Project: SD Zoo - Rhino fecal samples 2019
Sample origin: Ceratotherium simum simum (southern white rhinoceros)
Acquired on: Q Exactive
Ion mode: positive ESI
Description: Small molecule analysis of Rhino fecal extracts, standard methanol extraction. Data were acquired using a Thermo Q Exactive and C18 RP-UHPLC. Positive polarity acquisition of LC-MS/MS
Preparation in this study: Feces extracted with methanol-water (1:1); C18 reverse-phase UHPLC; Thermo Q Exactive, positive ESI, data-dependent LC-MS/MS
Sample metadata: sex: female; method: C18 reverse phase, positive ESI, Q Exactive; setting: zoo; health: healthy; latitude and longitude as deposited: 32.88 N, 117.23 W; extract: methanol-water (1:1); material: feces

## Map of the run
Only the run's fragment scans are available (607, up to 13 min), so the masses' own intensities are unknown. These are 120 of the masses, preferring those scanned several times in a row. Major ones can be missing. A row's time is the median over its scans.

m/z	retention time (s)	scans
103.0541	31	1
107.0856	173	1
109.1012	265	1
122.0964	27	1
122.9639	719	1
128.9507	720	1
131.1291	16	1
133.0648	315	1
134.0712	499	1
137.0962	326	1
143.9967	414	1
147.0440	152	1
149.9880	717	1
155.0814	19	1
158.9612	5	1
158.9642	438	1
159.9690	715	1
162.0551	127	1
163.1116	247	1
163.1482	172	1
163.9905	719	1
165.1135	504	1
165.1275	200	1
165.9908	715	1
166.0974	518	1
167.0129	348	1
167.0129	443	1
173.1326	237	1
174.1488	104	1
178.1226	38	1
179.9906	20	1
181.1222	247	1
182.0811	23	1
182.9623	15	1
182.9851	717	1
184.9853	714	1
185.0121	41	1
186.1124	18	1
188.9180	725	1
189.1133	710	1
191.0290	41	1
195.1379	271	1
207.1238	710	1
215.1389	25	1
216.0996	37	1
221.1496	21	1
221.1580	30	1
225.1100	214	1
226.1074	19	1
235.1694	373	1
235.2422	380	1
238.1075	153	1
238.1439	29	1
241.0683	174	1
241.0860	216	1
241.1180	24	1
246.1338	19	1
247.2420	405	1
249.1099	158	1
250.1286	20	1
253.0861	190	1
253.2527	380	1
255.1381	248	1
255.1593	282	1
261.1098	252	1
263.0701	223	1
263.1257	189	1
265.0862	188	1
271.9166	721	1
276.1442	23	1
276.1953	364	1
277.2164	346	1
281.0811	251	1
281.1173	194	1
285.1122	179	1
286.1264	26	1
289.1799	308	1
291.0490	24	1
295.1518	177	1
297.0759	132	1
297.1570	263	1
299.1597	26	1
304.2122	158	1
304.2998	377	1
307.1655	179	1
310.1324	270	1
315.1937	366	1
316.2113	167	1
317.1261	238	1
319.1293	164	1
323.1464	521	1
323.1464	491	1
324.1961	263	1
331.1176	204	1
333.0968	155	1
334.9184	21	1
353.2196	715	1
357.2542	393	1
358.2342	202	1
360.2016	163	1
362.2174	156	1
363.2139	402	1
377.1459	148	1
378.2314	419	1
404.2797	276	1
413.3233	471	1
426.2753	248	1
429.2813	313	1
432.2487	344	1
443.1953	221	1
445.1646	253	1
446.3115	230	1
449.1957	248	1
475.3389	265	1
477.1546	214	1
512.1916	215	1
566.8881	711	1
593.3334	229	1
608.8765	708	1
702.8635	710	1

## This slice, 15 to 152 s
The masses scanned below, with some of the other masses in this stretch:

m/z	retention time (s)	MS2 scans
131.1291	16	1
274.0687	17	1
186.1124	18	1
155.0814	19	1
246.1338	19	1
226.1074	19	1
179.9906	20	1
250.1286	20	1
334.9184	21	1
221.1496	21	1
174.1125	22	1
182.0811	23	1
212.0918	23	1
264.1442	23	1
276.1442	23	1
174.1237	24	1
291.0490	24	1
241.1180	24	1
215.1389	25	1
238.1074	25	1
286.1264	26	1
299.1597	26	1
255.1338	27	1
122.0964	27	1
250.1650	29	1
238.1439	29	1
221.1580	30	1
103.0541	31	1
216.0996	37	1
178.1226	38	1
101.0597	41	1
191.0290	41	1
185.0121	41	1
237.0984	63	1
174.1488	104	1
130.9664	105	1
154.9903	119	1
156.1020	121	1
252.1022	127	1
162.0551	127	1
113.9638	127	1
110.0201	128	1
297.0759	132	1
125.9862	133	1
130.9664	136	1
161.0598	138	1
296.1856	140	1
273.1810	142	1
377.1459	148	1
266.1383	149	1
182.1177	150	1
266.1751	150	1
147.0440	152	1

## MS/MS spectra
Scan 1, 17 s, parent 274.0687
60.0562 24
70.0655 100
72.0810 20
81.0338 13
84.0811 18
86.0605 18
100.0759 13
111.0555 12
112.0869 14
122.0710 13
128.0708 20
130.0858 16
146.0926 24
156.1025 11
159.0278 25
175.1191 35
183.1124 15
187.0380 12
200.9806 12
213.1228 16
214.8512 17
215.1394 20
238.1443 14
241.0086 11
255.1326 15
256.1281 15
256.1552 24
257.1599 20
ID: Fragments with one fitting formula: 146.0926 C5H12N3O2+, 128.0708 C6H10NO2+, 122.0710 C6H8N3+, 112.0869 C5H10N3+, 111.0555 C5H7N2O+, 100.0759 C5H10NO+, 86.0605 C4H8NO+, 84.0811 C5H10N+, 81.0338 C5H5O+, 72.0810 C4H10N+, 70.0655 C4H8N+.

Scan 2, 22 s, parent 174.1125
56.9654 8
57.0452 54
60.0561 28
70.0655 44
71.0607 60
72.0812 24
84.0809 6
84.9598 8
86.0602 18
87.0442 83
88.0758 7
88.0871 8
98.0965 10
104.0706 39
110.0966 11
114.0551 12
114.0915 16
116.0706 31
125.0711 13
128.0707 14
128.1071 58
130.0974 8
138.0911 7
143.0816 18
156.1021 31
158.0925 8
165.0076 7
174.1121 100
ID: C8H16NO3+; most likely C8H15NO3 as [M+H]+. No structure assigned. (p = 0.91).
Assigned peaks: m/z 70.0655 C4H8N+; m/z 72.0812 C4H10N+; m/z 84.0809 C5H10N+ loss of C3H6O3; m/z 86.0602 C4H8NO+ loss of C4H8O2; m/z 87.0442 C4H7O2+ loss of C4H9NO; m/z 88.0758 C4H10NO+ loss of C4H6O2; m/z 98.0965 C6H12N+ loss of C2H4O3; m/z 104.0706 C4H10NO2+ loss of C4H6O; m/z 110.0966 C7H12N+ loss of CH2O2 + H2O; m/z 114.0551 C5H8NO2+ loss of C3H8O; m/z 114.0915 C6H12NO+ loss of C2H4O2; m/z 116.0706 C5H10NO2+ loss of C3H6O; m/z 128.0707 C6H10NO2+ loss of C2H6O; m/z 128.1071 C7H14NO+ loss of CH2O2; m/z 138.0911 C8H12NO+ loss of 2 H2O; m/z 156.1021 C8H14NO2+ loss of H2O; m/z 174.1121 precursor

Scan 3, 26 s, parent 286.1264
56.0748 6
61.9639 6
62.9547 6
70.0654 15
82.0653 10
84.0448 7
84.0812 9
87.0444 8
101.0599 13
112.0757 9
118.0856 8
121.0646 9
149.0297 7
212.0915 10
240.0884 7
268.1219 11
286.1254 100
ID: The ion is C11H21NNaO6+. This ion alone may not settle the call. (p = 0.90).
Assigned peaks: m/z 70.0654 C4H8N+; m/z 82.0653 C5H8N+; m/z 84.0448 C4H6NO+; m/z 84.0812 C5H10N+; m/z 87.0444 C4H7O2+; m/z 101.0599 C5H9O2+; m/z 112.0757 C6H10NO+; m/z 118.0856 C5H12NO2+; m/z 121.0646 C8H9O+; m/z 212.0915 C10H14NO4+; m/z 286.1254 precursor

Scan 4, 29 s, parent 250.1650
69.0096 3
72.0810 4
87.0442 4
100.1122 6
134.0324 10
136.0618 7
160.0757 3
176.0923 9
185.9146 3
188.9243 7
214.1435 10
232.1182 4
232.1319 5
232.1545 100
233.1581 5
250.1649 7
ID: C11H24NO5+; most likely C11H23NO5 as [M+H]+. No structure assigned. (p = 0.95). Class: Organooxygen compounds.
Chance of each structure for C11H23NO5 [M+H]+: 3,4,5,6-tetrahydroxy-2-(pentylamino)hexanal, CCCCCNC(C=O)C(O)C(O)C(O)CO (0.09); CC(C)CCNCC1OC(O)(CO)C(O)C1O (0.04); CC(C)CCNC(C=O)C(O)C(O)C(O)CO (in silico) (0.03); other (0.84)
Assigned peaks: m/z 100.1122 C6H14N+; m/z 176.0923 C7H14NO4+ loss of C4H10O; m/z 214.1435 C11H20NO3+ loss of 2 H2O; m/z 232.1545 C11H22NO4+ loss of H2O; m/z 250.1649 precursor

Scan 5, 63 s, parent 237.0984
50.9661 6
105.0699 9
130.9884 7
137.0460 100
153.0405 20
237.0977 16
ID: Tentatively Didanosine, O=c1nc[nH]c2c1ncn2C1CCC(CO)O1 (C10H12N4O3, [M+H]+). (p = 0.60).
Chance of each structure for C10H12N4O3 [M+H]+: Didanosine, O=c1nc[nH]c2c1ncn2C1CCC(CO)O1 (0.60); other (0.40)
Assigned peaks: m/z 105.0699 C8H9+; m/z 137.0460 C5H5N4O+; m/z 153.0405 C5H5N4O2+ loss of C5H8O; m/z 237.0977 precursor

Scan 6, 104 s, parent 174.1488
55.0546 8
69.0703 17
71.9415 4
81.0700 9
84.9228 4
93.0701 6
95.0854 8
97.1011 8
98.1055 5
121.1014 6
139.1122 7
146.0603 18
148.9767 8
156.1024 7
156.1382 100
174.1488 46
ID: Tentatively 9-aminononanoic acid, NCCCCCCCCC(=O)O (C9H19NO2, [M+H]+). (p = 0.65).
Chance of each structure for C9H19NO2 [M+H]+: 9-aminononanoic acid, NCCCCCCCCC(=O)O (0.65); other (0.35)
Assigned peaks: m/z 55.0546 C4H7+; m/z 69.0703 C5H9+; m/z 81.0700 C6H9+; m/z 93.0701 C7H9+; m/z 95.0854 C7H11+; m/z 97.1011 C7H13+ loss of C2H7NO2; m/z 121.1014 C9H13+ loss of 2 H2O + NH3; m/z 139.1122 C9H15O+ loss of H2O + NH3; m/z 156.1382 C9H18NO+ loss of H2O; m/z 174.1488 precursor

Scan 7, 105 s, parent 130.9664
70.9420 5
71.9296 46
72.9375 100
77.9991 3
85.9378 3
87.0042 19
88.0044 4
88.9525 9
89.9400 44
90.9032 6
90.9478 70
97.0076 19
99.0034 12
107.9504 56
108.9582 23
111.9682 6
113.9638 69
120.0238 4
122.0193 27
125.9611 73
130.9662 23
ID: Probably not a sample metabolite as such: iron adduct ion, FeC2H5NO2+. (p = 0.97)

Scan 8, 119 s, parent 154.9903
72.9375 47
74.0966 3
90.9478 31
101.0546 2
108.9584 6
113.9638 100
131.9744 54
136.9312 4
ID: Reads as inorganic or metal-containing ion. (p = 0.80)

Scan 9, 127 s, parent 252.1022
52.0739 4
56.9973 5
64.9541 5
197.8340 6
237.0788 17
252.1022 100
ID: Tentative composition C16H14NO2+. (p = 0.83).
Chance of each structure for C16H13NO2 [M+H]+: 3-methoxy-2-phenylquinolin-8-ol, COc1cc2cccc(O)c2nc1-c1ccccc1 (0.06); 4-Hydroxy-8-methoxy-2-phenylquinoline, COc1cccc2c(=O)cc(-c3ccccc3)[nH]c12 (0.04); other (0.90)
Assigned peaks: m/z 56.9973 C2HO2+; m/z 237.0788 C15H11NO2+•; m/z 252.1022 precursor

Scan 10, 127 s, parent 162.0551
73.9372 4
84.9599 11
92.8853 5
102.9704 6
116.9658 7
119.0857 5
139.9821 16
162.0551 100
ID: The ion is C9H8NO2+. This scan alone may not settle the call.

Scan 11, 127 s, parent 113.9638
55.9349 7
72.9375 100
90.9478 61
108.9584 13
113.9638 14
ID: Probably not a sample metabolite as such: iron adduct ion, FeC2H4NO+. (p = 0.97)

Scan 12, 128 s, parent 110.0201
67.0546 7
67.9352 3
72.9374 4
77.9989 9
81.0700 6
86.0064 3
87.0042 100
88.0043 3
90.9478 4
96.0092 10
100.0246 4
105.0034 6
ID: Reads as inorganic or metal-containing ion. This scan alone may not settle the call. (p = 0.90)

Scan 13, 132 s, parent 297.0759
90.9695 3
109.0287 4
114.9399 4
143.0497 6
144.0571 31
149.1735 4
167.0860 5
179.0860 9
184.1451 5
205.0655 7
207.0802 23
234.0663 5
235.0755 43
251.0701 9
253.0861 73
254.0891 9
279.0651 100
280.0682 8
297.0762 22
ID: The ion is C17H13O5+. (p = 1.00). Class: Naphthalenes.
Assigned peaks: m/z 143.0497 C10H7O+; m/z 144.0571 C10H8O+•; m/z 167.0860 C13H11+; m/z 179.0860 C14H11+; m/z 205.0655 C15H9O+ loss of C2H4O4; m/z 207.0802 C15H11O+ loss of C2H2O4; m/z 235.0755 C16H11O2+ loss of CH2O3; m/z 251.0701 C16H11O3+ loss of CH2O2; m/z 253.0861 C16H13O3+ loss of CO2; m/z 279.0651 C17H11O4+ loss of H2O; m/z 297.0762 precursor

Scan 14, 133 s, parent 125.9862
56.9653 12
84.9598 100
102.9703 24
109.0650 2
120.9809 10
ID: Probably not a sample metabolite as such: calcium adduct ion, CaC3H4NO2+. (p = 0.65)

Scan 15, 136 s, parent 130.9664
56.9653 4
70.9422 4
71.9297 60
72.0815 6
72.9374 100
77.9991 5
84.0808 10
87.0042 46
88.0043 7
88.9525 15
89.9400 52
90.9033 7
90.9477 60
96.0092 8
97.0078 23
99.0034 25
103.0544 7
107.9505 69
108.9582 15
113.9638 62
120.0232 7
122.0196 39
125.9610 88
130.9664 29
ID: Probably not a sample metabolite as such: iron adduct ion, FeC2H5NO2+. (p = 0.97)

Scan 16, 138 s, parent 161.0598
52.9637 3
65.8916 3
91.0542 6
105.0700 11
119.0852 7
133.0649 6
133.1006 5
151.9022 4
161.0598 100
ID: The ion is C10H9O2+. (p = 1.00).
Assigned peaks: m/z 91.0542 C7H7+ loss of C3H2O2; m/z 105.0700 C8H9+ loss of C2O2; m/z 133.0649 C9H9O+ loss of CO; m/z 161.0598 precursor

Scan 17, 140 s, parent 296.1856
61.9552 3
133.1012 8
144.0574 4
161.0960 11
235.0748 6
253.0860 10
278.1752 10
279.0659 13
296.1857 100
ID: Tentative composition C16H26NO4+. This scan alone may not settle the call. (p = 0.86).
Chance of each structure for C16H22O4 [M+NH4]+: C=C(C)C(=O)OC1(c2ccc(COC)o2)CCCCC1 (0.26); other (0.74)
Assigned peaks: m/z 133.1012 C10H13+; m/z 144.0574 C10H8O+•; m/z 161.0960 C11H13O+; m/z 278.1752 C16H24NO3+ loss of H2O; m/z 296.1857 precursor

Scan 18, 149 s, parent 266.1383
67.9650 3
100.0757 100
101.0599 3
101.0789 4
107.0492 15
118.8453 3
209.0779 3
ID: The ion is C14H20NO4+. (p = 1.00).
Assigned peaks: m/z 100.0757 C5H10NO+; m/z 107.0492 C7H7O+

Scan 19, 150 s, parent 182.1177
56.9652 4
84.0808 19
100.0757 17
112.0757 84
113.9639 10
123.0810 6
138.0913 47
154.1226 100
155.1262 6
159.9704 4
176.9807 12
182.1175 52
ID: The ion is C10H16NO2+. (p = 1.00).
Chance of each structure for C10H17NO3 [M+H-H2O]+: 5-(2-oxopiperidin-1-yl)pentanoic acid, O=C(O)CCCCN1CCCCC1=O (0.44); other (0.56)
Assigned peaks: m/z 84.0808 C5H10N+ loss of C5H6O2; m/z 100.0757 C5H10NO+ loss of C5H6O; m/z 112.0757 C6H10NO+ loss of C4H6O; m/z 123.0810 C8H11O+ loss of C2H5NO; m/z 138.0913 C8H12NO+ loss of C2H4O; m/z 154.1226 C9H16NO+ loss of CO; m/z 182.1175 precursor

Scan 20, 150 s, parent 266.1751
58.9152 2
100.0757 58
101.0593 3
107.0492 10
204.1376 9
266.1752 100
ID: C15H24NO3+; most likely C15H23NO3 as [M+H]+. No structure assigned. (p = 0.89).
Assigned peaks: m/z 100.0757 C5H10NO+; m/z 101.0593 C5H9O2+; m/z 107.0492 C7H7O+; m/z 204.1376 C13H18NO+ loss of C2H6O2; m/z 266.1752 precursor

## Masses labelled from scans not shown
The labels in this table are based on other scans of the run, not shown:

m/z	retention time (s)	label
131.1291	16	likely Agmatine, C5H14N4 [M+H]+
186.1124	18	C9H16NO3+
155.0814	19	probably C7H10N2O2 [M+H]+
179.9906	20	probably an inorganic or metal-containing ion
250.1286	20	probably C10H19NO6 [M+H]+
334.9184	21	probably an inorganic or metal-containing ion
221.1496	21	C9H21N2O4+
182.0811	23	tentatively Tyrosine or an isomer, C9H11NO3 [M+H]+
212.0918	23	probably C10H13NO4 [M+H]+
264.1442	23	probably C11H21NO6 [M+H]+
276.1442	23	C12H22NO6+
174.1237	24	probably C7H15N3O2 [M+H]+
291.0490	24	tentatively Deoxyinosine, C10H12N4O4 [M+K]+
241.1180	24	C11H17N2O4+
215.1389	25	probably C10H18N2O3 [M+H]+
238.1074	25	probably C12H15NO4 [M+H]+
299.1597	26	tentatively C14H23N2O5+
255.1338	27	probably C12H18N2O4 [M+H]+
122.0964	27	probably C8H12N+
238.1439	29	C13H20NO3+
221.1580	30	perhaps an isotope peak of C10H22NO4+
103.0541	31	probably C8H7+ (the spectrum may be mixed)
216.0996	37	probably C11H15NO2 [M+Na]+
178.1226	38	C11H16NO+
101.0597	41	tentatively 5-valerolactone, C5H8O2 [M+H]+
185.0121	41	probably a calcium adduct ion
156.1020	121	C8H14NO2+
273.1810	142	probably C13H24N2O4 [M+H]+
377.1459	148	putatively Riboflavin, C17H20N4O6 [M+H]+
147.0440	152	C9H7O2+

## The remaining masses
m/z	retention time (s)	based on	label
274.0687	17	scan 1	unassigned
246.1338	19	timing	probably [M+H-H2O]+ of the molecule that gives 264.1442 (C11H21NO6)
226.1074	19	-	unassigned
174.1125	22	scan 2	probably C8H15NO3 [M+H]+
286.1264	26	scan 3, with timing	probably [M+Na]+ of the molecule that gives 264.1442 (C11H21NO6)
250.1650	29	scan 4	probably C11H23NO5 [M+H]+
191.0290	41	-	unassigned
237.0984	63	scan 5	tentatively Didanosine, C10H12N4O3 [M+H]+
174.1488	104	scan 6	tentatively 9-aminononanoic acid, C9H19NO2 [M+H]+
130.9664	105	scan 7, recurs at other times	probably an iron adduct ion (perhaps background, or a peak's tail)
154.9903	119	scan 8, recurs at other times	probably an inorganic or metal-containing ion (perhaps background, or a peak's tail)
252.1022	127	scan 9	tentatively C16H14NO2+
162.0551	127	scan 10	probably C9H8NO2+
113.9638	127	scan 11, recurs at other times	probably an iron adduct ion (perhaps background, or a peak's tail)
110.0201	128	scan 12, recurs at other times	probably an inorganic or metal-containing ion (perhaps background, or a peak's tail)
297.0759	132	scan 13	C17H13O5+
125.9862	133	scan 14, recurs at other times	probably a calcium adduct ion (perhaps background, or a peak's tail)
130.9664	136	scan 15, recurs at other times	probably an iron adduct ion (perhaps background, or a peak's tail)
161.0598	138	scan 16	C10H9O2+
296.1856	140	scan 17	tentatively C16H26NO4+
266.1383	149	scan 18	C14H20NO4+
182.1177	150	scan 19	C10H16NO2+
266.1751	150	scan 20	probably C15H23NO3 [M+H]+

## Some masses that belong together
- At 23 s, 3 masses probably come from one molecule, C11H21NO6: 264.1442 [M+H]+, 286.1264 [M+Na]+ and 246.1338 [M+H-H2O]+.